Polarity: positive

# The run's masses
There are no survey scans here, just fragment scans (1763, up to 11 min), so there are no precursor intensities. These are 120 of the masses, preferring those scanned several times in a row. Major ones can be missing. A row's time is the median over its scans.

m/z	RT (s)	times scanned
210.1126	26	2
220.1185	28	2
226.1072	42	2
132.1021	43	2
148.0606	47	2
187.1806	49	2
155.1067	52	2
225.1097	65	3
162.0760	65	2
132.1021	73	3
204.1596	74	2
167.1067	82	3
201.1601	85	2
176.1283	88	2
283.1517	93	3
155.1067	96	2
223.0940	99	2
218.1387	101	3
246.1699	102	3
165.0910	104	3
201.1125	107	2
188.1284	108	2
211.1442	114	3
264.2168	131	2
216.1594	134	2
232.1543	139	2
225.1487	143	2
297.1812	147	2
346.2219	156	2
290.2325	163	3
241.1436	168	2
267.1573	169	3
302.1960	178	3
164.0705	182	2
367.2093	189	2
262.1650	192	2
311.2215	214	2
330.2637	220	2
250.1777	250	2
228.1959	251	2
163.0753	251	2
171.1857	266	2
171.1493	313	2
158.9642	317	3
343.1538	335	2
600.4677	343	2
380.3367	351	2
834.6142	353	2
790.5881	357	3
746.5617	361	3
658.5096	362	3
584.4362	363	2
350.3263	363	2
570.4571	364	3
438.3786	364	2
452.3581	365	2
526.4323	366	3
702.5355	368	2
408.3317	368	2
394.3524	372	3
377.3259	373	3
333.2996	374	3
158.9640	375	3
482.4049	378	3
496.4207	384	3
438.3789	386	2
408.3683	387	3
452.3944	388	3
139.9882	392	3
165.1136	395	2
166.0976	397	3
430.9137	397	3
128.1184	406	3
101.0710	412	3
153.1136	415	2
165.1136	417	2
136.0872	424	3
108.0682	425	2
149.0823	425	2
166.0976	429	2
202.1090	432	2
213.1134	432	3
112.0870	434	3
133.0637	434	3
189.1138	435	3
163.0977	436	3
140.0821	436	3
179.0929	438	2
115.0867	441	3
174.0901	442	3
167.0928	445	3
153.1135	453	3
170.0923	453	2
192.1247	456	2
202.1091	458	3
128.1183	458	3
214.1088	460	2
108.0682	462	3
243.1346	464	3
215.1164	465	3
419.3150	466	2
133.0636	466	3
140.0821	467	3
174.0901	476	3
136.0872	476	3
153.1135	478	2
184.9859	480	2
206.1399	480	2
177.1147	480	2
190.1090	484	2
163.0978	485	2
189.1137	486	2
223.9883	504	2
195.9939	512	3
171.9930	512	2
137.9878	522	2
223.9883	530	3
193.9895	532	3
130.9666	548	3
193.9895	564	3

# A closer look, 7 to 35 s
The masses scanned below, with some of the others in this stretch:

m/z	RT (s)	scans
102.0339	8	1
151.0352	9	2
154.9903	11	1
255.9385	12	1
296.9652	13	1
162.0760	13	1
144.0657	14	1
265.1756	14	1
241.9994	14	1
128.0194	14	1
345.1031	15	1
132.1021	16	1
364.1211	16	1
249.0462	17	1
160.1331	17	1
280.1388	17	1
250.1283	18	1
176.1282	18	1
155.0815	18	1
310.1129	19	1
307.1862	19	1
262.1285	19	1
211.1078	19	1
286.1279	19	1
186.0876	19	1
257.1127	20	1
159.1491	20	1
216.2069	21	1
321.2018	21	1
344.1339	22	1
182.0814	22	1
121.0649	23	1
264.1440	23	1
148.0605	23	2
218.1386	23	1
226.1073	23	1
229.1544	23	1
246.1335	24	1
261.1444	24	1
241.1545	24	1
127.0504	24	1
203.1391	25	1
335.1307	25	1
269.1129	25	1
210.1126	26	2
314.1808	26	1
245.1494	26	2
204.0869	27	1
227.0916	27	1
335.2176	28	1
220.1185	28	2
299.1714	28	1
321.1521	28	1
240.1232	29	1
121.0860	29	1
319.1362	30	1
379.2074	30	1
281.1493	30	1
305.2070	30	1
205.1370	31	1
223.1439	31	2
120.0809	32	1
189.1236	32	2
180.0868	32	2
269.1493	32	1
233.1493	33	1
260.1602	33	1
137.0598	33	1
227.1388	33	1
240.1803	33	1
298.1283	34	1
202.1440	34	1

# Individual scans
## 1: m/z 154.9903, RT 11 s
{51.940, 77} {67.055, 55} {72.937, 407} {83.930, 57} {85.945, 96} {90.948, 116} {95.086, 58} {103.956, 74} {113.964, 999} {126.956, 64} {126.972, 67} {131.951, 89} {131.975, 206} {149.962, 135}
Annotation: Likely inorganic or metal-containing ion. Confidence 0.80.

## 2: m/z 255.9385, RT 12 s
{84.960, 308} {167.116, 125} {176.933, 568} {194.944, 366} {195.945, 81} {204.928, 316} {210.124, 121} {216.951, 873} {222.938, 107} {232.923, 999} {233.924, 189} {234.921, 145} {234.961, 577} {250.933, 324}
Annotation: Likely inorganic or metal-containing ion. Confidence 0.80.

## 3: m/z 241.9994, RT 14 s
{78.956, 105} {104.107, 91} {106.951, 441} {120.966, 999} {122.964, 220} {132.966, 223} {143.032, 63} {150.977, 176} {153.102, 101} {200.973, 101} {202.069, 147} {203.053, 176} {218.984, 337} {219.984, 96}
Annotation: Likely inorganic or metal-containing ion. Confidence 0.80.

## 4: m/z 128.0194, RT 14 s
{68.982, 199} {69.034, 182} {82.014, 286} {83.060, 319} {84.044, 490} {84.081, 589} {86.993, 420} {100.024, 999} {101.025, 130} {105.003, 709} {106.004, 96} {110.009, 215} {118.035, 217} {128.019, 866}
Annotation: Probably not a sample metabolite as such: magnesium adduct ion, MgC3H6NO3+. Confidence 0.73.

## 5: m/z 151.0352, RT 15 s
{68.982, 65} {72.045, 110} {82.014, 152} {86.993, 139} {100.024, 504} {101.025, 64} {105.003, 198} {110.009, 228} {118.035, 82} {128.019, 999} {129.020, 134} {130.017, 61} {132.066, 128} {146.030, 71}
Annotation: Probably not a sample metabolite as such: magnesium adduct ion, MgC5H7N2O2+. Confidence 0.79.

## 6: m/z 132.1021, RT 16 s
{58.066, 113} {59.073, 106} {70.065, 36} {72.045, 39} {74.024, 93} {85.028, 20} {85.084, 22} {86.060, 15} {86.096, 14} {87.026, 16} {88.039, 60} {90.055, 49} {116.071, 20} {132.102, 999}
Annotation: Likely formula C6H13NO2 ([M+H]+, ion C6H14NO2+). Confidence 0.77.
Peaks:
- 58.066 = C3H8N+
- 70.065 = C4H8N+
- 72.045 = C3H6NO+
- 74.024 = C2H4NO2+
- 86.060 = C4H8NO+
- 86.096 = C5H12N+
- 88.039 = C3H6NO2+
- 90.055 = C3H8NO2+
- 116.071 = C5H10NO2+
- 132.102 = C6H14NO2+ precursor

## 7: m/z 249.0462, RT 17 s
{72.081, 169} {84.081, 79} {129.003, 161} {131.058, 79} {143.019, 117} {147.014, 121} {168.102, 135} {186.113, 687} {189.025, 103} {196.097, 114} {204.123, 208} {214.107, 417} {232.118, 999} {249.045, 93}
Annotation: Precursor loses C2H4O2 to 189.025.

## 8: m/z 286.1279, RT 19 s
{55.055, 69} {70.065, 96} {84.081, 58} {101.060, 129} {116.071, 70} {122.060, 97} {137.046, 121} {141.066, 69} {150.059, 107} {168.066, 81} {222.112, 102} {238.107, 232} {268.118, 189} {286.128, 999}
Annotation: Tentative composition C13H20NO6+. The call may need more than this one scan. Confidence 0.58.
Peaks:
- 55.055 = C4H7+
- 70.065 = C4H8N+
- 84.081 = C5H10N+
- 101.060 = C5H9O2+
- 116.071 = C5H10NO2+
- 122.060 = C7H8NO+
- 168.066 = C8H10NO3+
- 222.112 = C12H16NO3+
- 238.107 = C12H16NO4+
- 268.118 = C13H18NO5+
- 286.128 = C13H20NO6+ precursor
Structure candidates for C13H19NO6 [M+H]+, most likely first:
- NCc1ccccc1OC1OC(CO)C(O)C(O)C1O (0.14)
- other (0.86)

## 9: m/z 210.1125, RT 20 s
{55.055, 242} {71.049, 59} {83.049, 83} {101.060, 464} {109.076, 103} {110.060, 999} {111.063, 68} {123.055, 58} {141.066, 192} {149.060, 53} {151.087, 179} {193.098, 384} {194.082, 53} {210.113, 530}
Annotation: Likely formula C11H15NO3 ([M+H]+, ion C11H16NO3+). Confidence 0.78.
Peaks:
- 55.055 = C4H7+
- 71.049 = C4H7O+
- 83.049 = C5H7O+
- 101.060 = C5H9O2+
- 110.060 = C6H8NO+
- 149.060 = C9H9O2+
- 194.082 = C10H12NO3+
- 210.113 = C11H16NO3+ precursor

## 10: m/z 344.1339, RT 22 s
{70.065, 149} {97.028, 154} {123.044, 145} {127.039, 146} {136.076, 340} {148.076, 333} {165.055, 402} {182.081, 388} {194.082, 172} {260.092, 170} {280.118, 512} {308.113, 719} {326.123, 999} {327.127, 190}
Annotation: Likely formula C15H21NO8 ([M+H]+, ion C15H22NO8+). Confidence 0.96.
Peaks:
- 70.065 = C4H8N+
- 97.028 = C5H5O2+
- 123.044 = C7H7O2+
- 127.039 = C6H7O3+
- 136.076 = C8H10NO+
- 148.076 = C9H10NO+
- 165.055 = C9H9O3+
- 182.081 = C9H12NO3+
- 194.082 = C10H12NO3+
- 260.092 = C14H14NO4+
- 280.118 = C14H18NO5+
- 308.113 = C15H18NO6+
- 326.123 = C15H20NO7+
Structure candidates for C15H21NO8 [M+H]+, most likely first:
- N-(1-deoxy-fructopyranos-1-yl)-tyrosine betaine, O=C(O)C(Cc1ccc(O)cc1)NCC1(O)OCC(O)C(O)C1O (0.18)
- N-Fructosyl tyrosine, O=C(O)C(Cc1ccc(O)cc1)NCC1(O)OC(CO)C(O)C1O (0.17)
- O=C(O)C(Cc1ccc(O)cc1)NCC(=O)C(O)C(O)C(O)CO (0.03)
- other (0.62)

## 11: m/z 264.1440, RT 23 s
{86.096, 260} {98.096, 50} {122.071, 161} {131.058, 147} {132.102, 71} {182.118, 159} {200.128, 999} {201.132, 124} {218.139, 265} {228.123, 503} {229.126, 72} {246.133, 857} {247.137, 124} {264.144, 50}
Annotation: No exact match. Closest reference: a known compound, CC(C)CC(NC(C=O)C(O)C(O)C(O)CO)C(=O)O ([M+H]+ 294.1547), shifted by -30.0106 (-CH2O). Formula C11H21NO6, [M+H]+. The scaffold is a hypothesis.
Peaks:
- 86.096 = C5H12N+
- 98.096 = C6H12N+
- 132.102 = C6H14NO2+
- 182.118 = C10H16NO2+
- 200.128 = C10H18NO3+
- 218.139 = C10H20NO4+
- 228.123 = C11H18NO4+
- 246.133 = C11H20NO5+
- 264.144 = C11H22NO6+ precursor

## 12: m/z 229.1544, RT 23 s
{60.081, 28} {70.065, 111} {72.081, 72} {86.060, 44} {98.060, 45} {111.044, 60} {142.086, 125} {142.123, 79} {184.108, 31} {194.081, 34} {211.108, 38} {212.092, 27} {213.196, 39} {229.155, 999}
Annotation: Likely formula C11H20N2O3 ([M+H]+, ion C11H21N2O3+). Confidence 0.82.
Peaks:
- 60.081 = C3H10N+
- 70.065 = C4H8N+
- 72.081 = C4H10N+
- 86.060 = C4H8NO+
- 98.060 = C5H8NO+
- 111.044 = C6H7O2+
- 142.086 = C7H12NO2+
- 142.123 = C8H16NO+
- 229.155 = C11H21N2O3+ precursor

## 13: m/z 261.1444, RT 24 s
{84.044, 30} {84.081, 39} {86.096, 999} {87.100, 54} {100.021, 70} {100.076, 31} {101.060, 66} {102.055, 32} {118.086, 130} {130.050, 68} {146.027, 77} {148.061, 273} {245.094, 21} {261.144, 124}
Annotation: C11H20N2O5, [M+H]+: Leu-Glu or an isomer (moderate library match). CC(C)CC(N)C(=O)NC(CCC(=O)O)C(=O)O Alternative with the same formula: Isoleucylglutamate (CCC(C)C(N)C(=O)NC(CCC(=O)O)C(=O)O).
Peaks:
- 84.044 = C4H6NO+
- 84.081 = C5H10N+
- 86.096 = C5H12N+
- 100.076 = C5H10NO+
- 102.055 = C4H8NO2+
- 118.086 = C5H12NO2+
- 130.050 = C5H8NO3+
- 148.061 = C5H10NO4+
- 261.144 = C11H21N2O5+ precursor

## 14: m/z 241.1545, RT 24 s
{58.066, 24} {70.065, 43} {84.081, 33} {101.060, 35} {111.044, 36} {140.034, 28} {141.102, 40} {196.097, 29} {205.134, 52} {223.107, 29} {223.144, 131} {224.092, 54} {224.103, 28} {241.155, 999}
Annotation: The ion is C12H21N2O3+. Confidence 0.98.
Peaks:
- 58.066 = C3H8N+
- 70.065 = C4H8N+
- 84.081 = C5H10N+
- 101.060 = C5H9O2+
- 111.044 = C6H7O2+
- 140.034 = C6H6NO3+
- 141.102 = C7H13N2O+
- 196.097 = C10H14NO3+
- 205.134 = C12H17N2O+
- 223.144 = C12H19N2O2+
- 241.155 = C12H21N2O3+ precursor

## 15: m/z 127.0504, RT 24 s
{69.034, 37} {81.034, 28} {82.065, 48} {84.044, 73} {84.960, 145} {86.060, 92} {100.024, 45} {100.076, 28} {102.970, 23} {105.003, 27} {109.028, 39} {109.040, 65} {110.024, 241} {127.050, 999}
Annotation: Likely Thymine, Cc1cnc(O)nc1O (C5H6N2O2, [M+H]+).

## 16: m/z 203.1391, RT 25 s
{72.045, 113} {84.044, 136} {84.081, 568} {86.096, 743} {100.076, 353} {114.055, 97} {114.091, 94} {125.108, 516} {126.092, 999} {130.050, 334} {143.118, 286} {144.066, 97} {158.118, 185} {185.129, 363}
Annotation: The ion is C9H19N2O3+. Confidence 0.99.
Peaks:
- 72.045 = C3H6NO+
- 84.044 = C4H6NO+
- 84.081 = C5H10N+
- 86.096 = C5H12N+
- 100.076 = C5H10NO+
- 114.055 = C5H8NO2+
- 114.091 = C6H12NO+
- 125.108 = C7H13N2+
- 126.092 = C7H12NO+
- 130.050 = C5H8NO3+
- 143.118 = C7H15N2O+
- 144.066 = C6H10NO3+
- 158.118 = C8H16NO2+
- 185.129 = C9H17N2O2+

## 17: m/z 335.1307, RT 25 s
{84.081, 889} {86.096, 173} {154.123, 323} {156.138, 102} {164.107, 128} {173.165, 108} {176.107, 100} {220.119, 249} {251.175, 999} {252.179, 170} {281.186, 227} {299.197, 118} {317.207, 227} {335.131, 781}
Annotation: Small ions: 156.138 C9H18NO+, 154.123 C9H16NO+, 86.096 C5H12N+, 84.081 C5H10N+. Commonly read as 86.096 (leucine or isoleucine immonium), 84.081 (lysine or pipecolate immonium), though other structures fit.

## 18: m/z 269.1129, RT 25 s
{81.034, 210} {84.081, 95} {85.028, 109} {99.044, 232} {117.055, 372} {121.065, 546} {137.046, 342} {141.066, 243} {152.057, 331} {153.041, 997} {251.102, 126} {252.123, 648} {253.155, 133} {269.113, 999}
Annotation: The ion is C12H17N2O5+. This scan alone may not settle the call.

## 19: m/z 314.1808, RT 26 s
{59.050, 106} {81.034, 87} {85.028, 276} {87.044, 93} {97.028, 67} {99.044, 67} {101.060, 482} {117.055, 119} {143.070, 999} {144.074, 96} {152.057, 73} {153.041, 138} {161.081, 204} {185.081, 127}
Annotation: Likely formula C12H24O8 ([M+NH4]+, ion C12H28NO8+). Confidence 0.81.
Peaks:
- 59.050 = C3H7O+
- 81.034 = C5H5O+
- 85.028 = C4H5O2+
- 87.044 = C4H7O2+
- 97.028 = C5H5O2+
- 99.044 = C5H7O2+
- 101.060 = C5H9O2+
- 117.055 = C5H9O3+
- 143.070 = C7H11O3+
- 161.081 = C7H13O4+
- 185.081 = C9H13O4+

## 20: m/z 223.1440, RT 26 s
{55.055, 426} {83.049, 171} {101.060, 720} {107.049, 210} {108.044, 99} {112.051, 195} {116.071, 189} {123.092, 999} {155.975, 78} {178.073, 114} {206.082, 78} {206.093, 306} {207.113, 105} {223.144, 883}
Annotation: The ion is C12H19N2O2+. Confidence 0.96.
Peaks:
- 55.055 = C4H7+
- 83.049 = C5H7O+
- 101.060 = C5H9O2+
- 107.049 = C7H7O+
- 108.044 = C6H6NO+
- 116.071 = C5H10NO2+
- 123.092 = C7H11N2+
- 207.113 = C11H15N2O2+
- 223.144 = C12H19N2O2+ precursor

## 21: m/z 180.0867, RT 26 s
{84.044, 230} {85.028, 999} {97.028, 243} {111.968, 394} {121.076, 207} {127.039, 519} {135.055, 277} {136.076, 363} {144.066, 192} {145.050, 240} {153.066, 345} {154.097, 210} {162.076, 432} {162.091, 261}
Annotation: The ion is C6H14NO5+. Confidence 0.99.
Peaks:
- 84.044 = C4H6NO+
- 85.028 = C4H5O2+
- 97.028 = C5H5O2+
- 127.039 = C6H7O3+
- 144.066 = C6H10NO3+
- 145.050 = C6H9O4+
- 162.076 = C6H12NO4+
Structure candidates for C6H13NO5 [M+H]+, most likely first:
- 2-amino-6-(hydroxymethyl)oxane-3,4,5-triol, NC1OC(CO)C(O)C(O)C1O (0.11)
- 2-amino-2,5-bis(hydroxymethyl)oxolane-3,4-diol, NC1(CO)OC(CO)C(O)C1O (0.07)
- other (0.82)

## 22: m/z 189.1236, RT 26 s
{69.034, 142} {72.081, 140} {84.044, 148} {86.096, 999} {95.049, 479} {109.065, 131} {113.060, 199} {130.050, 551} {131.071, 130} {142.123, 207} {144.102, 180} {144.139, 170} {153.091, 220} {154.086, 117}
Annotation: Likely formula C8H16N2O3 ([M+H]+, ion C8H17N2O3+). Confidence 0.91.
Peaks:
- 69.034 = C4H5O+
- 72.081 = C4H10N+
- 84.044 = C4H6NO+
- 86.096 = C5H12N+
- 95.049 = C6H7O+
- 109.065 = C7H9O+
- 113.060 = C6H9O2+
- 130.050 = C5H8NO3+
- 131.071 = C6H11O3+
- 144.102 = C7H14NO2+
- 154.086 = C8H12NO2+

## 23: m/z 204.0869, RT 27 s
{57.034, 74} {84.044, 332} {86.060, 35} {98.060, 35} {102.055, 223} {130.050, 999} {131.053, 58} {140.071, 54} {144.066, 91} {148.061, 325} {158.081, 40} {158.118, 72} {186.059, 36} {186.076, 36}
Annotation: [M+H]+ of C8H13NO5; a weak lead is 2-(propanoylamino)pentanedioic acid, CCC(=O)NC(CCC(=O)O)C(=O)O or something close to it. Confidence 0.58. Class: Carboxylic acids and derivatives.
Peaks:
- 57.034 = C3H5O+
- 84.044 = C4H6NO+
- 102.055 = C4H8NO2+
- 130.050 = C5H8NO3+
- 140.071 = C7H10NO2+
- 144.066 = C6H10NO3+
- 148.061 = C5H10NO4+
- 158.081 = C7H12NO3+
Structure candidates for C8H13NO5 [M+H]+, most likely first:
- 2-(propanoylamino)pentanedioic acid, CCC(=O)NC(CCC(=O)O)C(=O)O (0.42)
- other (0.58)

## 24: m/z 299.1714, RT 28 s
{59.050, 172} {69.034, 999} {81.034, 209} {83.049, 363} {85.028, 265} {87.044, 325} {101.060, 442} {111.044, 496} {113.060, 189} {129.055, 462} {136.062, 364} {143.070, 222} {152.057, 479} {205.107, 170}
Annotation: Small ions: 136.062 C5H6N5+, 113.060 C6H9O2+, 111.044 C6H7O2+, 101.060 C5H9O2+, 87.044 C4H7O2+, 85.028 C4H5O2+, 83.049 C5H7O+, 81.034 C5H5O+, 69.034 C4H5O+, 59.050 C3H7O+. Commonly read as 136.062 (protonated adenine), though other structures fit.

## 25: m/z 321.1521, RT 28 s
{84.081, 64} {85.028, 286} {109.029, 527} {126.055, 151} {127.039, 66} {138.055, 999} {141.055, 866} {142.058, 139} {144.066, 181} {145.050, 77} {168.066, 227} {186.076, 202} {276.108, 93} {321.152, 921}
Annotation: Tentative composition C12H26NaO8+. Another ion of the same compound would help confirm this.

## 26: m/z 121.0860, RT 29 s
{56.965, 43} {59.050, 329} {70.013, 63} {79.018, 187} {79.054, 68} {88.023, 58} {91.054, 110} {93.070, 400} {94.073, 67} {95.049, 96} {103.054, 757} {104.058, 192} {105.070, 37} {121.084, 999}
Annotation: Tentative composition C5H13O3+.

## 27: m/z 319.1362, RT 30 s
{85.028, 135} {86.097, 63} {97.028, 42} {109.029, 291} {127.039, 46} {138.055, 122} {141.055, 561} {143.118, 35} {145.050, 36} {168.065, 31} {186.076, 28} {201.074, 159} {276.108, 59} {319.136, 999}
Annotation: Elutes with scan 19, and the two masses fit one molecule, C12H24O8, as [M+NH4]+ there and [M+Na]+ here. From this scan alone: Small ions: 168.065 C8H10NO3+, 143.118 C7H15N2O+, 141.055 C7H9O3+, 138.055 C7H8NO2+, 127.039 C6H7O3+, 109.029 C6H5O2+, 97.028 C5H5O2+, 86.097 C5H12N+, 85.028 C4H5O2+.

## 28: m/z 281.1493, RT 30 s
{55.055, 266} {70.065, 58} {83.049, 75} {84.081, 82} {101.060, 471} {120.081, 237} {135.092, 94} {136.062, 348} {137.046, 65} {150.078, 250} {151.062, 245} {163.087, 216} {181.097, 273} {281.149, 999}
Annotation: Likely formula C14H20N2O4 ([M+H]+, ion C14H21N2O4+). This scan alone may not settle the call. Confidence 0.81.
Peaks:
- 55.055 = C4H7+
- 70.065 = C4H8N+
- 83.049 = C5H7O+
- 84.081 = C5H10N+
- 101.060 = C5H9O2+
- 120.081 = C8H10N+
- 135.092 = C8H11N2+
- 163.087 = C9H11N2O+
- 181.097 = C9H13N2O2+
- 281.149 = C14H21N2O4+ precursor
Structure candidates for C14H20N2O4 [M+H]+, most likely first:
- Val-Tyr, CC(C)C(N)C(=O)NC(Cc1ccc(O)cc1)C(=O)O (0.17)
- Tyrosyl-Valine, CC(C)C(NC(=O)C(N)Cc1ccc(O)cc1)C(=O)O (0.09)
- other (0.74)

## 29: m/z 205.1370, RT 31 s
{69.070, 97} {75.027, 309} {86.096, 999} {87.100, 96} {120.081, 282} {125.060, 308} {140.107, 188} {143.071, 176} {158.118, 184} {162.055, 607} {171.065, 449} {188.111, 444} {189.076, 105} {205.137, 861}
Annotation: Tentative composition C9H21N2OS+. The call may need more than this one scan.

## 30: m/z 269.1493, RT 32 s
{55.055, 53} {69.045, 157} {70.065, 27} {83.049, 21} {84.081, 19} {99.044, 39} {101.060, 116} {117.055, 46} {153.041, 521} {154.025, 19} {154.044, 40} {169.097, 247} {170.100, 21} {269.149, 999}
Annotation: Likely formula C13H20N2O4 ([M+H]+, ion C13H21N2O4+). This scan alone may not settle the call. Confidence 0.73.
Peaks:
- 55.055 = C4H7+
- 69.045 = C3H5N2+
- 70.065 = C4H8N+
- 99.044 = C5H7O2+
- 101.060 = C5H9O2+
- 117.055 = C5H9O3+
- 169.097 = C8H13N2O2+
- 269.149 = C13H21N2O4+ precursor

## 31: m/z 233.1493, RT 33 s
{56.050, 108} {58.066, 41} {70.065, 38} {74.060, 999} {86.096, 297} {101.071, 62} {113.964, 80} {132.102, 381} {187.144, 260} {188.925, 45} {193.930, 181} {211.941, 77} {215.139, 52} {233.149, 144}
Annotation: Likely formula C10H20N2O4 ([M+H]+, ion C10H21N2O4+). Confidence 0.95.
Peaks:
- 56.050 = C3H6N+
- 58.066 = C3H8N+
- 74.060 = C3H8NO+
- 86.096 = C5H12N+
- 101.071 = C4H9N2O+
- 132.102 = C6H14NO2+
- 187.144 = C9H19N2O2+
- 215.139 = C10H19N2O3+
- 233.149 = C10H21N2O4+ precursor

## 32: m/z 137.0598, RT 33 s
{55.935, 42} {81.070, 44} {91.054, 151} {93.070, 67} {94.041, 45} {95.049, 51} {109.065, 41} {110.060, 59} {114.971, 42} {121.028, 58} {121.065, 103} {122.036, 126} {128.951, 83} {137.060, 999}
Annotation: Precursor loses CO to 109.065, C2H2O to 95.049, CO2 to 93.070, CH2O2 to 91.054. Small ions: 121.065 C8H9O+, 109.065 C7H9O+, 95.049 C6H7O+, 93.070 C7H9+, 91.054 C7H7+, 81.070 C6H9+. Commonly read as 91.054 (benzyl or tropylium), though other structures fit.

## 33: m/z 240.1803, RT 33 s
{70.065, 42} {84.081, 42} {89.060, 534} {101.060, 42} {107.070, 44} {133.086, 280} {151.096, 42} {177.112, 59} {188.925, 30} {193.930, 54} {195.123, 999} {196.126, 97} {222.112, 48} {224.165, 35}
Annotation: Likely 3,6,9,12-Tetraoxatetradecan-1-ol, CCOCCOCCOCCOCCO (C10H22O5, [M+NH4]+). Confidence 0.71.
Peaks:
- 89.060 = C4H9O2+
- 101.060 = C5H9O2+
- 107.070 = C4H11O3+
- 151.096 = C6H15O4+
- 177.112 = C8H17O4+
- 195.123 = C8H19O5+
Structure candidates for C10H22O5 [M+NH4]+, most likely first:
- 3,6,9,12-Tetraoxatetradecan-1-ol, CCOCCOCCOCCOCCO (0.71)
- other (0.29)

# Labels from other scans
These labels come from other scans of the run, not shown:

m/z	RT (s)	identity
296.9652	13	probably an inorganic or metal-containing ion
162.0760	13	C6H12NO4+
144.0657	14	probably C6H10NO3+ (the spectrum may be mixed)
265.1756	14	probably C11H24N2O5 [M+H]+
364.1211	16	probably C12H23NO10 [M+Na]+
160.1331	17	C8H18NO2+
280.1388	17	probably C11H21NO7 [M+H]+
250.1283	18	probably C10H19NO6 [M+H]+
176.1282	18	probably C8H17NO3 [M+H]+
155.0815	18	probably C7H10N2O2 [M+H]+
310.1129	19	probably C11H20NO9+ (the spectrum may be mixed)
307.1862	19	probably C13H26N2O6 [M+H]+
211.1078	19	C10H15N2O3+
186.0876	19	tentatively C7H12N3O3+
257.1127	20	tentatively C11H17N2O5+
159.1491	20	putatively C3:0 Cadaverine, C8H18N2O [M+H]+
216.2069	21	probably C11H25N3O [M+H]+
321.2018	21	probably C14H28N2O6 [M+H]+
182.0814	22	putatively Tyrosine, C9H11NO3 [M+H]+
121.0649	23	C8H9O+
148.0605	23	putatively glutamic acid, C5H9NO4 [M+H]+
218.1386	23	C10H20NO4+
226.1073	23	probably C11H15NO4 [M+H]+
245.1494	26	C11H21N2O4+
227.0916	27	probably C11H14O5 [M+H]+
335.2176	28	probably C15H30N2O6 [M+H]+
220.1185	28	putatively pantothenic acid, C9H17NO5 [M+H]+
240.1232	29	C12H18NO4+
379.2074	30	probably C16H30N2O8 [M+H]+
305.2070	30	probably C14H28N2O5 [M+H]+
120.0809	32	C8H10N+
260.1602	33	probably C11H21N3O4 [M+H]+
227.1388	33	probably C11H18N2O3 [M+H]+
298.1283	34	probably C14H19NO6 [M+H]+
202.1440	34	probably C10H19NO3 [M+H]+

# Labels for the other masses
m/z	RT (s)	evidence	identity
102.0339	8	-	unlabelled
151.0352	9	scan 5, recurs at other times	probably a magnesium adduct ion (perhaps background, or a peak's tail)
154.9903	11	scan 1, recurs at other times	probably an inorganic or metal-containing ion (perhaps background, or a peak's tail)
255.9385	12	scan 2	probably an inorganic or metal-containing ion
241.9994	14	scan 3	probably an inorganic or metal-containing ion
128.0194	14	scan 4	probably a magnesium adduct ion
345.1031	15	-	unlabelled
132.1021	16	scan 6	probably C6H13NO2 [M+H]+
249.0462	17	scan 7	unlabelled
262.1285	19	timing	probably [M+H-H2O]+ of the molecule that gives 280.1388 (C11H21NO7)
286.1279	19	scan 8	tentatively C13H20NO6+
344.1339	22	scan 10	probably C15H21NO8 [M+H]+
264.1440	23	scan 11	probably C11H21NO6 [M+H]+
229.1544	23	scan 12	probably C11H20N2O3 [M+H]+
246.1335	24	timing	probably [M+H-H2O]+ of the molecule that gives 264.1440 (C11H21NO6)
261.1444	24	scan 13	tentatively Leu-Glu or an isomer, C11H20N2O5 [M+H]+
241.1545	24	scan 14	C12H21N2O3+
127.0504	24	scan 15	likely Thymine, C5H6N2O2 [M+H]+
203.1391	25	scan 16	C9H19N2O3+
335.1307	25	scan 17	unlabelled
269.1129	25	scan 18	probably C12H17N2O5+
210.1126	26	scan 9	probably C11H15NO3 [M+H]+
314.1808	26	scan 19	probably C12H24O8 [M+NH4]+
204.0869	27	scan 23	tentatively 2-(propanoylamino)pentanedioic acid or an isomer, C8H13NO5 [M+H]+
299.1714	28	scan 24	unlabelled
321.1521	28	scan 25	tentatively C12H26NaO8+
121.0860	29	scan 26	tentatively C5H13O3+
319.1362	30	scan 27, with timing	probably [M+Na]+ of the molecule that gives 314.1808 (C12H24O8)
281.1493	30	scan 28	probably C14H20N2O4 [M+H]+
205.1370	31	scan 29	tentatively C9H21N2OS+
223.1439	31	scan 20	C12H19N2O2+
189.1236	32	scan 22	probably C8H16N2O3 [M+H]+
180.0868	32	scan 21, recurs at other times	C6H14NO5+ (perhaps background, or a peak's tail)
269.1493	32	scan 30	probably C13H20N2O4 [M+H]+
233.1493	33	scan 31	probably C10H20N2O4 [M+H]+
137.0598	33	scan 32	unlabelled
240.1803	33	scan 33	likely 3,6,9,12-Tetraoxatetradecan-1-ol, C10H22O5 [M+NH4]+, usually a lab contaminant

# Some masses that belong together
- At 17 s, 2 masses probably come from one molecule, C11H21NO7: 280.1388 [M+H]+ and 262.1285 [M+H-H2O]+.
- At 23 s, 2 masses probably come from one molecule, C11H21NO6: 264.1440 [M+H]+ and 246.1335 [M+H-H2O]+.
- At 26 s, 2 masses probably come from one molecule, C12H24O8: 314.1808 [M+NH4]+ and 319.1362 [M+Na]+.